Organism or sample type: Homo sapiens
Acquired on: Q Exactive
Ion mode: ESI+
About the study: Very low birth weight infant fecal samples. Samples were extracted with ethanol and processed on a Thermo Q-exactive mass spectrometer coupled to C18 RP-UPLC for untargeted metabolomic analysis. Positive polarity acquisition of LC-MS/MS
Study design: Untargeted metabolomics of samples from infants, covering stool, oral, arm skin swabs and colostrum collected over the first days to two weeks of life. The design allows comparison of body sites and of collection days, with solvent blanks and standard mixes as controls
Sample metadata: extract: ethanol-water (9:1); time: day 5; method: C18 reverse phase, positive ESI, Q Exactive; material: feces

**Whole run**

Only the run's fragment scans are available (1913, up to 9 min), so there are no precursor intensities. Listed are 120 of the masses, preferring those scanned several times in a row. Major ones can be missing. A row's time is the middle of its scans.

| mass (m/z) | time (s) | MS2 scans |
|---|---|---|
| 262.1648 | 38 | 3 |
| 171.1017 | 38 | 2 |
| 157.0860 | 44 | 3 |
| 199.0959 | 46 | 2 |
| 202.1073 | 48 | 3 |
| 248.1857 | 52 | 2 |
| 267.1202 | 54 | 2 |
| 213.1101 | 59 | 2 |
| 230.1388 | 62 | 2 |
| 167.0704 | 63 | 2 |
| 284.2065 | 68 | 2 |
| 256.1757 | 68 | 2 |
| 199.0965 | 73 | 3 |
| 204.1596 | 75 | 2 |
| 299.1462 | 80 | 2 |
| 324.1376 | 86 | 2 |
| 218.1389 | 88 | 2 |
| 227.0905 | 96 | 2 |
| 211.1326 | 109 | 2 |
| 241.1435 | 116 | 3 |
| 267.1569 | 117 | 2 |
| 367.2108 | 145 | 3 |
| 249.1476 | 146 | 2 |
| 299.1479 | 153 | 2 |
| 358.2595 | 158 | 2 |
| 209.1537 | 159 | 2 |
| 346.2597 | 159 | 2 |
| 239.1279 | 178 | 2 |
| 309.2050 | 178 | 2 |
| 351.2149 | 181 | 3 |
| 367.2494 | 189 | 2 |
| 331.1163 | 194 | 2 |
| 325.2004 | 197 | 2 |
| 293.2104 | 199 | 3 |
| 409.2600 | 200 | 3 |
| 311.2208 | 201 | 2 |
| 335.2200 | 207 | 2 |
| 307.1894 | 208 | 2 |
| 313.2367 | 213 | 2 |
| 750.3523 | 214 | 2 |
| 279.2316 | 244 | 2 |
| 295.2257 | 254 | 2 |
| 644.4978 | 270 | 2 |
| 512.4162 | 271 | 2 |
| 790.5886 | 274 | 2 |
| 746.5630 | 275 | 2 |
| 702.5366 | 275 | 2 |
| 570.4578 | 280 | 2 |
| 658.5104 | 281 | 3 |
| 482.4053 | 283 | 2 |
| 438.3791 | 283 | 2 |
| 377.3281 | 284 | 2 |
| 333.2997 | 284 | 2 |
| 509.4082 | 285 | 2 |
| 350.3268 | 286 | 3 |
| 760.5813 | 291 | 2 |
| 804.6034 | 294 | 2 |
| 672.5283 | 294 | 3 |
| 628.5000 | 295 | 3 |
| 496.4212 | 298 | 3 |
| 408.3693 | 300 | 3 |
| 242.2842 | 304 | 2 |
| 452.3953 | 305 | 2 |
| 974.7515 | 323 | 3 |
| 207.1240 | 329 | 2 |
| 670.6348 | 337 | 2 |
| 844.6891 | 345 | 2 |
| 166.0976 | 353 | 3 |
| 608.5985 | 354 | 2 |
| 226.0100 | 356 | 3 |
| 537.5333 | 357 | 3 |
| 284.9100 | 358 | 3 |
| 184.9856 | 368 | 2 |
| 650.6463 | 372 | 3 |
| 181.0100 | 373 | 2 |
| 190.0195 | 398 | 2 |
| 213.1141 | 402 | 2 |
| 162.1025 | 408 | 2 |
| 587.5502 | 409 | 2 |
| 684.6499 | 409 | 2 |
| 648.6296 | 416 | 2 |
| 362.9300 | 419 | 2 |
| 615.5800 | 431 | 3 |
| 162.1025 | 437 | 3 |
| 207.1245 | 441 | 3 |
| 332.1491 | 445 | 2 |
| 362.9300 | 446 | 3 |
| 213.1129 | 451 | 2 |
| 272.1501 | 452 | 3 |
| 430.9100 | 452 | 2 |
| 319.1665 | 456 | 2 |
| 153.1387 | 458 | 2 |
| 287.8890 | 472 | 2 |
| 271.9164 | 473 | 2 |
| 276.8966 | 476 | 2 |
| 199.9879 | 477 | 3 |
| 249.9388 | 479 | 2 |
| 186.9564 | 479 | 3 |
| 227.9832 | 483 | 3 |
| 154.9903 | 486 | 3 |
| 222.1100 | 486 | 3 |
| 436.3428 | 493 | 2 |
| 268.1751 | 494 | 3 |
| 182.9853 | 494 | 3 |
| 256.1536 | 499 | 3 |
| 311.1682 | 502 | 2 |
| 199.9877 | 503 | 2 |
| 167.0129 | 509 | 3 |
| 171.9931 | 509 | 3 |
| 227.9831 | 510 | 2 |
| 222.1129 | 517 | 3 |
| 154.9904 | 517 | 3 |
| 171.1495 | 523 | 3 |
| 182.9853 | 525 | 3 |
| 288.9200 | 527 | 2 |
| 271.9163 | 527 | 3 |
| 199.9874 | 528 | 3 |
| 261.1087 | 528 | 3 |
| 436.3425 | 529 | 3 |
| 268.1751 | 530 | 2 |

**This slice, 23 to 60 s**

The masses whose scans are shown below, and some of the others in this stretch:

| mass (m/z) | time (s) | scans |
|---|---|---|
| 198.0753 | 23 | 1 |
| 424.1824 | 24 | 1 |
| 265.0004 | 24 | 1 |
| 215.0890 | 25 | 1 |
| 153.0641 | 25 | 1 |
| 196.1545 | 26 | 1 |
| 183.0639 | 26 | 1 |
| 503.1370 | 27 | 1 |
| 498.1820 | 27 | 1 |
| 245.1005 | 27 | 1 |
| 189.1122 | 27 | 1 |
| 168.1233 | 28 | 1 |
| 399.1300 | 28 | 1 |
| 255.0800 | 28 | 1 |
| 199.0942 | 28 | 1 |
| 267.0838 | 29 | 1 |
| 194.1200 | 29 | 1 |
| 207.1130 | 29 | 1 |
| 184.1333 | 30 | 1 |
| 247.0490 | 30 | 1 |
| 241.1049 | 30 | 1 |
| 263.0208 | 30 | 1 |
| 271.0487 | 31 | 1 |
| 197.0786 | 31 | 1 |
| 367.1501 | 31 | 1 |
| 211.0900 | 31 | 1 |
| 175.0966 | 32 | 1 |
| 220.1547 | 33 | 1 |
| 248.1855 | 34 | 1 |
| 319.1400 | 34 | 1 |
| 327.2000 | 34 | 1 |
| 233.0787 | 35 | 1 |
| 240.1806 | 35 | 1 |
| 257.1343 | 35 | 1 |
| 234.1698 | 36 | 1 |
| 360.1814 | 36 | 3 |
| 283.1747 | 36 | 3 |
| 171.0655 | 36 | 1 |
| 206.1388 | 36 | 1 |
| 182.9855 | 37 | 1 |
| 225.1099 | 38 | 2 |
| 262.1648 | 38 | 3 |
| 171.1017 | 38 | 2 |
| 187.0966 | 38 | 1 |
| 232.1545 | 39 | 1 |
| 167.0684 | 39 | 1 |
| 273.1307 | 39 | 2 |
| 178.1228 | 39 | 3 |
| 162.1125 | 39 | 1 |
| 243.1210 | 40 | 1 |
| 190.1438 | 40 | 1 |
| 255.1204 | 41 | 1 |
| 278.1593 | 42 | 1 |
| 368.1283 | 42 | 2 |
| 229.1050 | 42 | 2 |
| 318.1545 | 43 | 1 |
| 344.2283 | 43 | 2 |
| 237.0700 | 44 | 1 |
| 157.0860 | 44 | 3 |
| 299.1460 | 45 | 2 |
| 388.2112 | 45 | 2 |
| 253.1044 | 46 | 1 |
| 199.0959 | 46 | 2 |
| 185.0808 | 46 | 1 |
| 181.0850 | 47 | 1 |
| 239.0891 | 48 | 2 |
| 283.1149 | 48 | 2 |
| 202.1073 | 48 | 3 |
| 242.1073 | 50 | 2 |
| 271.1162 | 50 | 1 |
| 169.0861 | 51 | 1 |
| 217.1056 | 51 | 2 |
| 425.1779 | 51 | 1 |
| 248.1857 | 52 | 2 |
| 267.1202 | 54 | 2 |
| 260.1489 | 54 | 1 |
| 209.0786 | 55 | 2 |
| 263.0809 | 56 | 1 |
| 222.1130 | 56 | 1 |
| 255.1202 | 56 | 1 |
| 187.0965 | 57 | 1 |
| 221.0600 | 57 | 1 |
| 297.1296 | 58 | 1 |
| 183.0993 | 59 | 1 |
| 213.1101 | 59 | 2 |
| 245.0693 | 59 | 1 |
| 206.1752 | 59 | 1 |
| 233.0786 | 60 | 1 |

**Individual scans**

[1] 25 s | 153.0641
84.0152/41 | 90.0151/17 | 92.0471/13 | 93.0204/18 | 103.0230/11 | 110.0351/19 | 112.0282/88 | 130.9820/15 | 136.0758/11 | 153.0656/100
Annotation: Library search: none. No formula scored well.

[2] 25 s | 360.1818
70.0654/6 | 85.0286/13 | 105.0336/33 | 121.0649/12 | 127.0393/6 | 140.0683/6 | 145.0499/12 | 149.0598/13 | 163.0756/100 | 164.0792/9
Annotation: Tentatively Di(propylene glycol) dibenzoate, CC(COCC(C)OC(=O)c1ccccc1)OC(=O)c1ccccc1 or a related isomer (C20H22O5, [M+NH4]+). Likely class: Benzene and substituted derivatives.
Fragment ions: 85.0286 C4H5O2+; 105.0336 C7H5O+; 121.0649 C8H9O+; 127.0393 C6H7O3+; 145.0499 C6H9O4+; 149.0598 C9H9O2+; 163.0756 C10H11O2+
Candidates for C20H22O5 [M+NH4]+, with the chance of each: Di(propylene glycol) dibenzoate, CC(COCC(C)OC(=O)c1ccccc1)OC(=O)c1ccccc1: 0.44; 2-(2-benzoyloxypropoxy)propyl benzoate, CC(COC(=O)c1ccccc1)OCC(C)OC(=O)c1ccccc1: 0.16; 2-(1-benzoyloxypropan-2-yloxy)propyl benzoate, CC(COC(=O)c1ccccc1)OC(C)COC(=O)c1ccccc1: 0.10; 3-(3-benzoyloxypropoxy)propyl benzoate, O=C(OCCCOCCCOC(=O)c1ccccc1)c1ccccc1: 0.08; none of these: 0.22

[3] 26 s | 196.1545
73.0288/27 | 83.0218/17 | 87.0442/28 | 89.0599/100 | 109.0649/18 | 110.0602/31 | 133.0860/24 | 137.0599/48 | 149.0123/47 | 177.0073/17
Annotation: [M+NH4]+ of C8H18O4; best candidate, uncertain: 2-[2-(2-Ethoxyethoxy)ethoxy]ethanol, CCOCCOCCOCCO.

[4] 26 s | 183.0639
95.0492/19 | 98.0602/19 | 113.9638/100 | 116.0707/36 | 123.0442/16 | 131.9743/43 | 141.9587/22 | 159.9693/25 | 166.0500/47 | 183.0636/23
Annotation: Ion formula probably C7H12NaO4+. Another ion of the same compound would help confirm this. Much of the strong signal is not assigned to this ion.

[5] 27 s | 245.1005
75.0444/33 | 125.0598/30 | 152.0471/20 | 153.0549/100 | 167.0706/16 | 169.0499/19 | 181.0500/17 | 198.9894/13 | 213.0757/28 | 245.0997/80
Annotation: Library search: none. No formula scored well. Neutral losses: CH4O to 213.0757. Fragments with one fitting formula: 153.0549 C8H9O3+, 125.0598 C7H9O2+, 75.0444 C3H7O2+.

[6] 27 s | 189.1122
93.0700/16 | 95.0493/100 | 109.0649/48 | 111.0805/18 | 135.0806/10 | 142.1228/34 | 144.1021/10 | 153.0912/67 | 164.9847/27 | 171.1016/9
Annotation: Ion C9H17O4+, likely [M+H]+ of C9H16O4; structure open.
Fragment ions: 93.0700 C7H9+; 95.0493 C6H7O+; 109.0649 C7H9O+; 111.0805 C7H11O+; 135.0806 C9H11O+; 153.0912 C9H13O2+; 171.1016 C9H15O3+

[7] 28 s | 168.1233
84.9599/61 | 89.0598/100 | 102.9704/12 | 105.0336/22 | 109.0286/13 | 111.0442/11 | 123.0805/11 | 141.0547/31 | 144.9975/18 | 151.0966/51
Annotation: [M+NH4]+ of C6H14O4; best candidate, uncertain: Triethylene glycol, OCCOCCOCCO.

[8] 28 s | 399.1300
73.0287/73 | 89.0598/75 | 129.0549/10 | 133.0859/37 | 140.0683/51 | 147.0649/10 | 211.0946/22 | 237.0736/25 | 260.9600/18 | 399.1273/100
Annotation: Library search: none. No formula scored well. Fragments with one fitting formula: 129.0549 C6H9O3+, 89.0598 C4H9O2+, 73.0287 C3H5O2+. Often a marker: 89.0598 (polyethylene glycol unit); isomers are possible.

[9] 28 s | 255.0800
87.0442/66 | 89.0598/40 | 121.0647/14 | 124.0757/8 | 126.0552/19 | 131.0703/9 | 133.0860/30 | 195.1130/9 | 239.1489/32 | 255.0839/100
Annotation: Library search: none. No formula scored well. Fragments with one fitting formula: 126.0552 C6H8NO2+, 89.0598 C4H9O2+, 87.0442 C4H7O2+. Often a marker: 89.0598 (polyethylene glycol unit); isomers are possible.

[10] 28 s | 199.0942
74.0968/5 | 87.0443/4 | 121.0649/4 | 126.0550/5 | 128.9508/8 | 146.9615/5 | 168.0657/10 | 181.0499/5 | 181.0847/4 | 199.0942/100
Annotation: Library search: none. No formula scored well. Neutral losses: H2O to 181.0847. Fragments with one fitting formula: 87.0443 C4H7O2+.

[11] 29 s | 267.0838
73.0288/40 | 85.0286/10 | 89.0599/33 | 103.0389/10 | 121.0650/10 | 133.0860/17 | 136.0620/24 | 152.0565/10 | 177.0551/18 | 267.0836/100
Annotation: Ion formula probably C11H16NaO6+. This scan alone may not settle the call.
Fragment ions: 73.0288 C3H5O2+; 85.0286 C4H5O2+; 89.0599 C4H9O2+; 103.0389 C4H7O3+; 121.0650 C8H9O+; 133.0860 C6H13O3+; 177.0551 C10H9O3+; 267.0836 C11H16NaO6+ precursor

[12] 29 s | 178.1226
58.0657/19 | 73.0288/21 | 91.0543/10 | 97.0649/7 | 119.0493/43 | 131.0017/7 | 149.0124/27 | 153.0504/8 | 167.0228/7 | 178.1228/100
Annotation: The ion is C11H16NO+. This scan alone may not settle the call.

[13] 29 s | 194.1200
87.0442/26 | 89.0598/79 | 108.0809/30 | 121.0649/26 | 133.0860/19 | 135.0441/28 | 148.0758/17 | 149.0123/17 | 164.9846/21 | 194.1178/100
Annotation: Ion C11H16NO2+, likely [M+H]+ of C11H15NO2; structure open.
Fragment ions: 87.0442 C4H7O2+; 108.0809 C7H10N+; 121.0649 C8H9O+; 135.0441 C8H7O2+; 148.0758 C9H10NO+; 194.1178 C11H16NO2+ precursor

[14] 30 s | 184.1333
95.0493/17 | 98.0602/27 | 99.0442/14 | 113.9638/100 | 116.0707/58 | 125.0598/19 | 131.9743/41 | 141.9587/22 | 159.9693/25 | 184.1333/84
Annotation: Ion C10H18NO2+, likely [M+H]+ of C10H17NO2; structure open.

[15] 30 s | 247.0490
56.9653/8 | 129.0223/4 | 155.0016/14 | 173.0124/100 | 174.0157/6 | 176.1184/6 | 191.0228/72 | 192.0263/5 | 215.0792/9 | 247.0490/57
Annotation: Likely metal adduct ion.

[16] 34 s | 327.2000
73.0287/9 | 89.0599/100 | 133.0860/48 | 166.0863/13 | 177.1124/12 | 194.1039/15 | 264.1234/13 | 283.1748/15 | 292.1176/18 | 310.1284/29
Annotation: Likely heptaethylene glycol, OCCOCCOCCOCCOCCOCCOCCO (C14H30O8, [M+H]+). Likely class: Organooxygen compounds.
Fragment ions: 73.0287 C3H5O2+; 89.0599 C4H9O2+ from *CCOCCO; 133.0860 C6H13O3+ from *CCOCCOCCO; 177.1124 C8H17O4+ from *CCOCCOCCOCCO; 283.1748 C12H27O7+
Candidates for C14H30O8 [M+H]+, with the chance of each: heptaethylene glycol, OCCOCCOCCOCCOCCOCCOCCO: 0.87; none of these: 0.13

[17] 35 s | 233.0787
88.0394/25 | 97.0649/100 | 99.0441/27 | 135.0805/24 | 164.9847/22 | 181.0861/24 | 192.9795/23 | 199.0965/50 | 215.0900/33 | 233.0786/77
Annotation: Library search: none. No formula scored well. Fragments with one fitting formula: 97.0649 C6H9O+, 88.0394 C3H6NO2+.

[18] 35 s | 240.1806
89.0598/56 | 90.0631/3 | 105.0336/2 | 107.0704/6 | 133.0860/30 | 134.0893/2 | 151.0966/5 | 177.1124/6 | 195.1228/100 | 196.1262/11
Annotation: Likely 3,6,9,12-Tetraoxatetradecan-1-ol, CCOCCOCCOCCOCCO (C10H22O5, [M+NH4]+). Likely class: Organooxygen compounds.
Fragment ions: 89.0598 C4H9O2+; 107.0704 C4H11O3+ from *OCCOCCO; 151.0966 C6H15O4+ from *OCCOCCOCCO; 177.1124 C8H17O4+; 195.1228 C8H19O5+
Candidates for C10H22O5 [M+NH4]+, with the chance of each: 3,6,9,12-Tetraoxatetradecan-1-ol, CCOCCOCCOCCOCCO: 0.73; none of these: 0.27

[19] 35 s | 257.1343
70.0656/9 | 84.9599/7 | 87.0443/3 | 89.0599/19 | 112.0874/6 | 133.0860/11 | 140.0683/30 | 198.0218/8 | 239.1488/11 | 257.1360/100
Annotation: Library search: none. No formula scored well. Fragments with one fitting formula: 89.0599 C4H9O2+, 87.0443 C4H7O2+. Often a marker: 89.0599 (polyethylene glycol unit); isomers are possible.

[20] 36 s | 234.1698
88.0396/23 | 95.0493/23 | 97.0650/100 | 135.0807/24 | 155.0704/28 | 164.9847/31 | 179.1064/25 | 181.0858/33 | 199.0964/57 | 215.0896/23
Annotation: Ion formula probably C11H24NO4+.

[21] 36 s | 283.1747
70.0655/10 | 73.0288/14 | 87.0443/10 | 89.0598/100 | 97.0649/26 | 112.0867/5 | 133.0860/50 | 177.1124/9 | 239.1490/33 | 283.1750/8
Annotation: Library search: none. No formula scored well. Fragments with one fitting formula: 97.0649 C6H9O+, 89.0598 C4H9O2+, 87.0443 C4H7O2+, 73.0288 C3H5O2+, 70.0655 C4H8N+. Often a marker: 89.0598 (polyethylene glycol unit); isomers are possible.

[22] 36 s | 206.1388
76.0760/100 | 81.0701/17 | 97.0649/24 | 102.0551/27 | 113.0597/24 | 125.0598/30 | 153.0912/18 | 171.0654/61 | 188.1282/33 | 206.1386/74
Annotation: [M+H]+ of C9H19NO4; probably Dexpanthenol, CC(C)(CO)C(O)C(=O)NCCCO or a near isomer.
Fragment ions: 76.0760 C3H10NO+; 81.0701 C6H9+; 97.0649 C6H9O+; 102.0551 C4H8NO2+; 113.0597 C6H9O2+; 125.0598 C7H9O2+; 153.0912 C9H13O2+; 188.1282 C9H18NO3+; 206.1386 C9H20NO4+ precursor
Candidates for C9H19NO4 [M+H]+, with the chance of each: Dexpanthenol, CC(C)(CO)C(O)C(=O)NCCCO: 0.49; 2,4-dihydroxy-N-(3-hydroxypropyl)-2,3-dimethylbutanamide, CC(CO)C(C)(O)C(=O)NCCCO: 0.04; CC(C)(CO)C(O)C(=O)OCCCN (in silico): 0.03; none of these: 0.44

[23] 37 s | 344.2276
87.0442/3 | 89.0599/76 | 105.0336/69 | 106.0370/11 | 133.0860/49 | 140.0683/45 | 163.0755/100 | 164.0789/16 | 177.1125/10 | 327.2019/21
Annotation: Likely heptaethylene glycol, OCCOCCOCCOCCOCCOCCOCCO (C14H30O8, [M+NH4]+).
Fragment ions: 89.0599 C4H9O2+ from *CCOCCO; 105.0336 C7H5O+; 133.0860 C6H13O3+ from *CCOCCOCCO; 163.0755 C10H11O2+; 177.1125 C8H17O4+ from *CCOCCOCCOCCO; 327.2019 C14H31O8+
Candidates for C14H30O8 [M+NH4]+, with the chance of each: heptaethylene glycol, OCCOCCOCCOCCOCCOCCOCCO: 0.88; none of these: 0.12

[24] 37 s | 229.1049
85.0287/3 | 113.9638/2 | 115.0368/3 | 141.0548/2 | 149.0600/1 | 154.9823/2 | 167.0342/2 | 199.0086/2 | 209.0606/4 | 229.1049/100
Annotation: The ion is C9H18NaO5+. This scan alone may not settle the call.

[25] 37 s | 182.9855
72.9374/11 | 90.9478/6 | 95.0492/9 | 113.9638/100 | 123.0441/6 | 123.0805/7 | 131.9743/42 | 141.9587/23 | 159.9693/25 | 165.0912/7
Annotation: Probably not a sample metabolite as such: iron adduct ion, FeC5H7N2O2+. This scan alone may not settle the call.

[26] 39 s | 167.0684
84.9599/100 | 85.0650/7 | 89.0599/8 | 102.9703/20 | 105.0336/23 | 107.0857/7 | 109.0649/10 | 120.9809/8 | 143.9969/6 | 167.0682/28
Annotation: Ion formula probably C7H12NaO3+. Another ion of the same compound would help confirm this. Much of the strong signal is not assigned to this ion.

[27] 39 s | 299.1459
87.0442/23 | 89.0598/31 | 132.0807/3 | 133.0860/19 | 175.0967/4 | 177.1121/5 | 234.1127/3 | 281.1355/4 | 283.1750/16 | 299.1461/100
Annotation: Ion formula probably C13H24NaO6+. This scan alone may not settle the call.
Fragment ions: 87.0442 C4H7O2+; 89.0598 C4H9O2+; 133.0860 C6H13O3+; 175.0967 C8H15O4+; 177.1121 C8H17O4+; 281.1355 C13H22NaO5+; 299.1461 C13H24NaO6+ precursor

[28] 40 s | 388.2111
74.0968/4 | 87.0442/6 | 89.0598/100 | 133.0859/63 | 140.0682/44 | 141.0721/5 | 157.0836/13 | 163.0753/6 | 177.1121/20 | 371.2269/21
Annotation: Ion formula probably C22H30NO5+.
Fragment ions: 74.0968 C4H12N+; 87.0442 C4H7O2+; 163.0753 C10H11O2+

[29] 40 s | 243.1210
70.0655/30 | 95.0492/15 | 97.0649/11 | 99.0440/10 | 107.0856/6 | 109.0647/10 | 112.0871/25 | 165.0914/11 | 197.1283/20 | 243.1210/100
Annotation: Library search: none. No formula scored well. Fragments with one fitting formula: 107.0856 C8H11+, 97.0649 C6H9O+, 70.0655 C4H8N+. Often a marker: 70.0655 (proline immonium); isomers are possible.

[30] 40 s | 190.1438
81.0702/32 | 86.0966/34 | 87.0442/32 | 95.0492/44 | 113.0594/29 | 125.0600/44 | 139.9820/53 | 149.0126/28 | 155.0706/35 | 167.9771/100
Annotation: The ion is C9H20NO3+. Much of the strong signal is not assigned to this ion.

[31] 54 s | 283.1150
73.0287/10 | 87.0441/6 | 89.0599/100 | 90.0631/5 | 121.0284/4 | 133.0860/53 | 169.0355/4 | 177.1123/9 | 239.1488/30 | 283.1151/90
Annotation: Ion formula probably C12H20NaO6+.
Fragment ions: 73.0287 C3H5O2+; 87.0441 C4H7O2+; 89.0599 C4H9O2+; 121.0284 C7H5O2+; 133.0860 C6H13O3+; 177.1123 C8H17O4+; 283.1151 C12H20NaO6+ precursor

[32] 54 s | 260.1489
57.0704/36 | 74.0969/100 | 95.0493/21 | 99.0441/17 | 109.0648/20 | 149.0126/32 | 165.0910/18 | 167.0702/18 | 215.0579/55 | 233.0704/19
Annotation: Ion formula probably C12H22NO5+.
Fragment ions: 57.0704 C4H9+; 74.0969 C4H12N+; 95.0493 C6H7O+; 99.0441 C5H7O2+; 109.0648 C7H9O+; 165.0910 C10H13O2+; 167.0702 C9H11O3+

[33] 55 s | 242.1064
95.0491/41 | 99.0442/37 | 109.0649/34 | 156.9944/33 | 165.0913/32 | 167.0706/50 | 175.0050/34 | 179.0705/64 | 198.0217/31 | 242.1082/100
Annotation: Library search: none. No formula scored well.

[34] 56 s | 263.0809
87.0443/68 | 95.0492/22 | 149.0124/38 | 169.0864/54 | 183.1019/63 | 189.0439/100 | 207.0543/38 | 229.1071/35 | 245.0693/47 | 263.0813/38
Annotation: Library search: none. No formula scored well. Fragments with one fitting formula: 87.0443 C4H7O2+.

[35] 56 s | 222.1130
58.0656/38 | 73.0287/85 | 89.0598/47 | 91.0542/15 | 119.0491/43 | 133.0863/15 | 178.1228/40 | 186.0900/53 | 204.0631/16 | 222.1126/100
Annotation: Ion formula probably C12H16NO3+.
Fragment ions: 58.0656 C3H8N+; 73.0287 C3H5O2+; 91.0542 C7H7+; 119.0491 C8H7O+; 178.1228 C11H16NO+; 222.1126 C12H16NO3+ precursor

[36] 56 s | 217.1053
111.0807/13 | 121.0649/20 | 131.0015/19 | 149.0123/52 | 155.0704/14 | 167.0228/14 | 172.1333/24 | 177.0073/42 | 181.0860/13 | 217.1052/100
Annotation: Ion formula probably C9H14N4NaO+. This scan alone may not settle the call. Much of the strong signal is not assigned to this ion.

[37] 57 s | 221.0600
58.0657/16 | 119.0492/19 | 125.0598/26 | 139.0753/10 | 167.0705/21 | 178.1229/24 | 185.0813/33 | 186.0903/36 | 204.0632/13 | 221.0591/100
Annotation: Ion formula probably C10H10ClN4+. This scan alone may not settle the call.

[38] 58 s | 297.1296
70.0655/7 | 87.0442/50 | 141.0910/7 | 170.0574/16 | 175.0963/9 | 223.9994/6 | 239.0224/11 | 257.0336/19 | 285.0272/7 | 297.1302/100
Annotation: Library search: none. No formula scored well. Fragments with one fitting formula: 87.0442 C4H7O2+, 70.0655 C4H8N+.

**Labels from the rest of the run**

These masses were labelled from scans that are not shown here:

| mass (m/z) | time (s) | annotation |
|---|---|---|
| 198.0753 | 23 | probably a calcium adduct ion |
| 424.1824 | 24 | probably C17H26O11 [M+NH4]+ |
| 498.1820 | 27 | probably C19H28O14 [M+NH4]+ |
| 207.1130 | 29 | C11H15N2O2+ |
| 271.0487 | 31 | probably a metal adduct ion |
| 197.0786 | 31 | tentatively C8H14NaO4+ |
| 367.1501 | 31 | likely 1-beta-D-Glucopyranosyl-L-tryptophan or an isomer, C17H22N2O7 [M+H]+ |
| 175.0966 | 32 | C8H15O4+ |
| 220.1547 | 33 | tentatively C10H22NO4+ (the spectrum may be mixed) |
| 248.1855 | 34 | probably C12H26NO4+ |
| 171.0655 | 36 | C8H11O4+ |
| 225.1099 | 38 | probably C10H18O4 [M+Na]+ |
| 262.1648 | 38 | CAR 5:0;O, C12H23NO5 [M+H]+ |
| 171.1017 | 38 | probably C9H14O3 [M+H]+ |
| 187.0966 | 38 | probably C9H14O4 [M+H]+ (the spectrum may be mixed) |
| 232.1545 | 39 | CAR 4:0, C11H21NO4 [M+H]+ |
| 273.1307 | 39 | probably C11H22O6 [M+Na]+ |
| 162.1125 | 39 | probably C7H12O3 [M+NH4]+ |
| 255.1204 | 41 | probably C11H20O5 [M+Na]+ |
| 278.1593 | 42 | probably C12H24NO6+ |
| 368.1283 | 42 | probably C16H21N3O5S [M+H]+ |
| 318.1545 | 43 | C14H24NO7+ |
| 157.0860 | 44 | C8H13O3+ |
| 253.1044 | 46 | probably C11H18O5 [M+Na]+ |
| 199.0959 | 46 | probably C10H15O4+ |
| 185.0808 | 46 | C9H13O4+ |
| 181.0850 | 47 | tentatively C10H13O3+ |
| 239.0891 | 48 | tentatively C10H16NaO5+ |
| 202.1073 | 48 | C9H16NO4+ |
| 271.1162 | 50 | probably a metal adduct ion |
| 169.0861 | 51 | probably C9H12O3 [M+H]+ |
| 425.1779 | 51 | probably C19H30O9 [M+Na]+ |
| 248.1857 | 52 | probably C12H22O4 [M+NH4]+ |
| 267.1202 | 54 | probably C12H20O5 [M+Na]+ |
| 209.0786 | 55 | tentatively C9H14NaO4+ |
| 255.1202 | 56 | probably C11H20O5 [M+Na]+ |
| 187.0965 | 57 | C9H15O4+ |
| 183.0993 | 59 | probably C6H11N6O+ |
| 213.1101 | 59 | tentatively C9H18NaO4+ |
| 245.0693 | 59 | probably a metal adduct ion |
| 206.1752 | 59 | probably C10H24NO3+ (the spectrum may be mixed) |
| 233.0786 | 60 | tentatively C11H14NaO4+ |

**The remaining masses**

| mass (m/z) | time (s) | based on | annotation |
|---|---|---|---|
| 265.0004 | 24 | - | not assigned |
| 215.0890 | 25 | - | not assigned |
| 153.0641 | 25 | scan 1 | not assigned |
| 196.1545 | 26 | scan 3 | tentatively 2-[2-(2-Ethoxyethoxy)ethoxy]ethanol, C8H18O4 [M+NH4]+, usually a lab contaminant |
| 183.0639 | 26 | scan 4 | tentatively C7H12NaO4+ (the spectrum may be mixed) |
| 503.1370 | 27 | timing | probably [M+Na]+ of the molecule that gives 498.1820 (C19H28O14) |
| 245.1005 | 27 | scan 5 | not assigned |
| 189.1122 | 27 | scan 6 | probably C9H16O4 [M+H]+ |
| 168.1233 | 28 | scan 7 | tentatively Triethylene glycol, C6H14O4 [M+NH4]+, usually a lab contaminant |
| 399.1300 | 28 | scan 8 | not assigned |
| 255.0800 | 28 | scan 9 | not assigned |
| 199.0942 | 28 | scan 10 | not assigned |
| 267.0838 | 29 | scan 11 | tentatively C11H16NaO6+ |
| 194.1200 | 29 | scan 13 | probably C11H15NO2 [M+H]+ |
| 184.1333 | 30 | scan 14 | probably C10H17NO2 [M+H]+ |
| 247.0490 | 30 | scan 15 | probably a metal adduct ion |
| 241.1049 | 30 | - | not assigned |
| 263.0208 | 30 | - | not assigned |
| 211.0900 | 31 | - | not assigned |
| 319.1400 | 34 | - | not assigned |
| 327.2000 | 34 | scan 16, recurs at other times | likely heptaethylene glycol, C14H30O8 [M+H]+, usually a lab contaminant (perhaps background, or a peak's tail) |
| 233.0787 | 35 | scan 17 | not assigned |
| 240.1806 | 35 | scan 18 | likely 3,6,9,12-Tetraoxatetradecan-1-ol, C10H22O5 [M+NH4]+, usually a lab contaminant |
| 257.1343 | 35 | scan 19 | not assigned |
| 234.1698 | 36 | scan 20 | tentatively C11H24NO4+ |
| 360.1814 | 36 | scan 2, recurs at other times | tentatively Di(propylene glycol) dibenzoate or an isomer, C20H22O5 [M+NH4]+, usually a lab contaminant (perhaps background, or a peak's tail) |
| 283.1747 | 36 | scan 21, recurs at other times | not assigned (perhaps background, or a peak's tail) |
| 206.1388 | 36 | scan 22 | likely Dexpanthenol or an isomer, C9H19NO4 [M+H]+ |
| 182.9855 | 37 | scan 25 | probably an iron adduct ion |
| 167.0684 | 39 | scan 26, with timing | probably [M+Na]+ of the molecule that gives 162.1125 (C7H12O3) |
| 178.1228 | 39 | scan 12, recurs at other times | probably C11H16NO+ (perhaps background, or a peak's tail) |
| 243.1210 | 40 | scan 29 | not assigned |
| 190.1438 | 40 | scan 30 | probably C9H20NO3+ (the spectrum may be mixed) |
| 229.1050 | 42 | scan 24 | probably C9H18NaO5+ |
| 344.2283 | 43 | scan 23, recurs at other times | likely heptaethylene glycol, C14H30O8 [M+NH4]+, usually a lab contaminant (perhaps background, or a peak's tail) |
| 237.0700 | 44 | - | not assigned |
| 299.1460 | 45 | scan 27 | tentatively C13H24NaO6+ |
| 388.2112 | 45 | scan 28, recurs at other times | tentatively C22H30NO5+ (perhaps background, or a peak's tail) |
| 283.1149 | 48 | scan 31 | tentatively C12H20NaO6+ |
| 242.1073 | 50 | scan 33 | not assigned |
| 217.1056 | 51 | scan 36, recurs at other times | tentatively C9H14N4NaO+ (the spectrum may be mixed) (perhaps background, or a peak's tail) |
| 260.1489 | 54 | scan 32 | tentatively C12H22NO5+ |
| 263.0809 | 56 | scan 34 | not assigned |
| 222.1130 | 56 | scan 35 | tentatively C12H16NO3+ |
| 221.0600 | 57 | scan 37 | tentatively C10H10ClN4+ |
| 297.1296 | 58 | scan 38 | not assigned |

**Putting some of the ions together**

- At 27 s, 2 masses probably come from one molecule, C19H28O14: 498.1820 [M+NH4]+ and 503.1370 [M+Na]+.
- At 39 s, 2 masses probably come from one molecule, C7H12O3: 162.1125 [M+NH4]+ and 167.0684 [M+Na]+.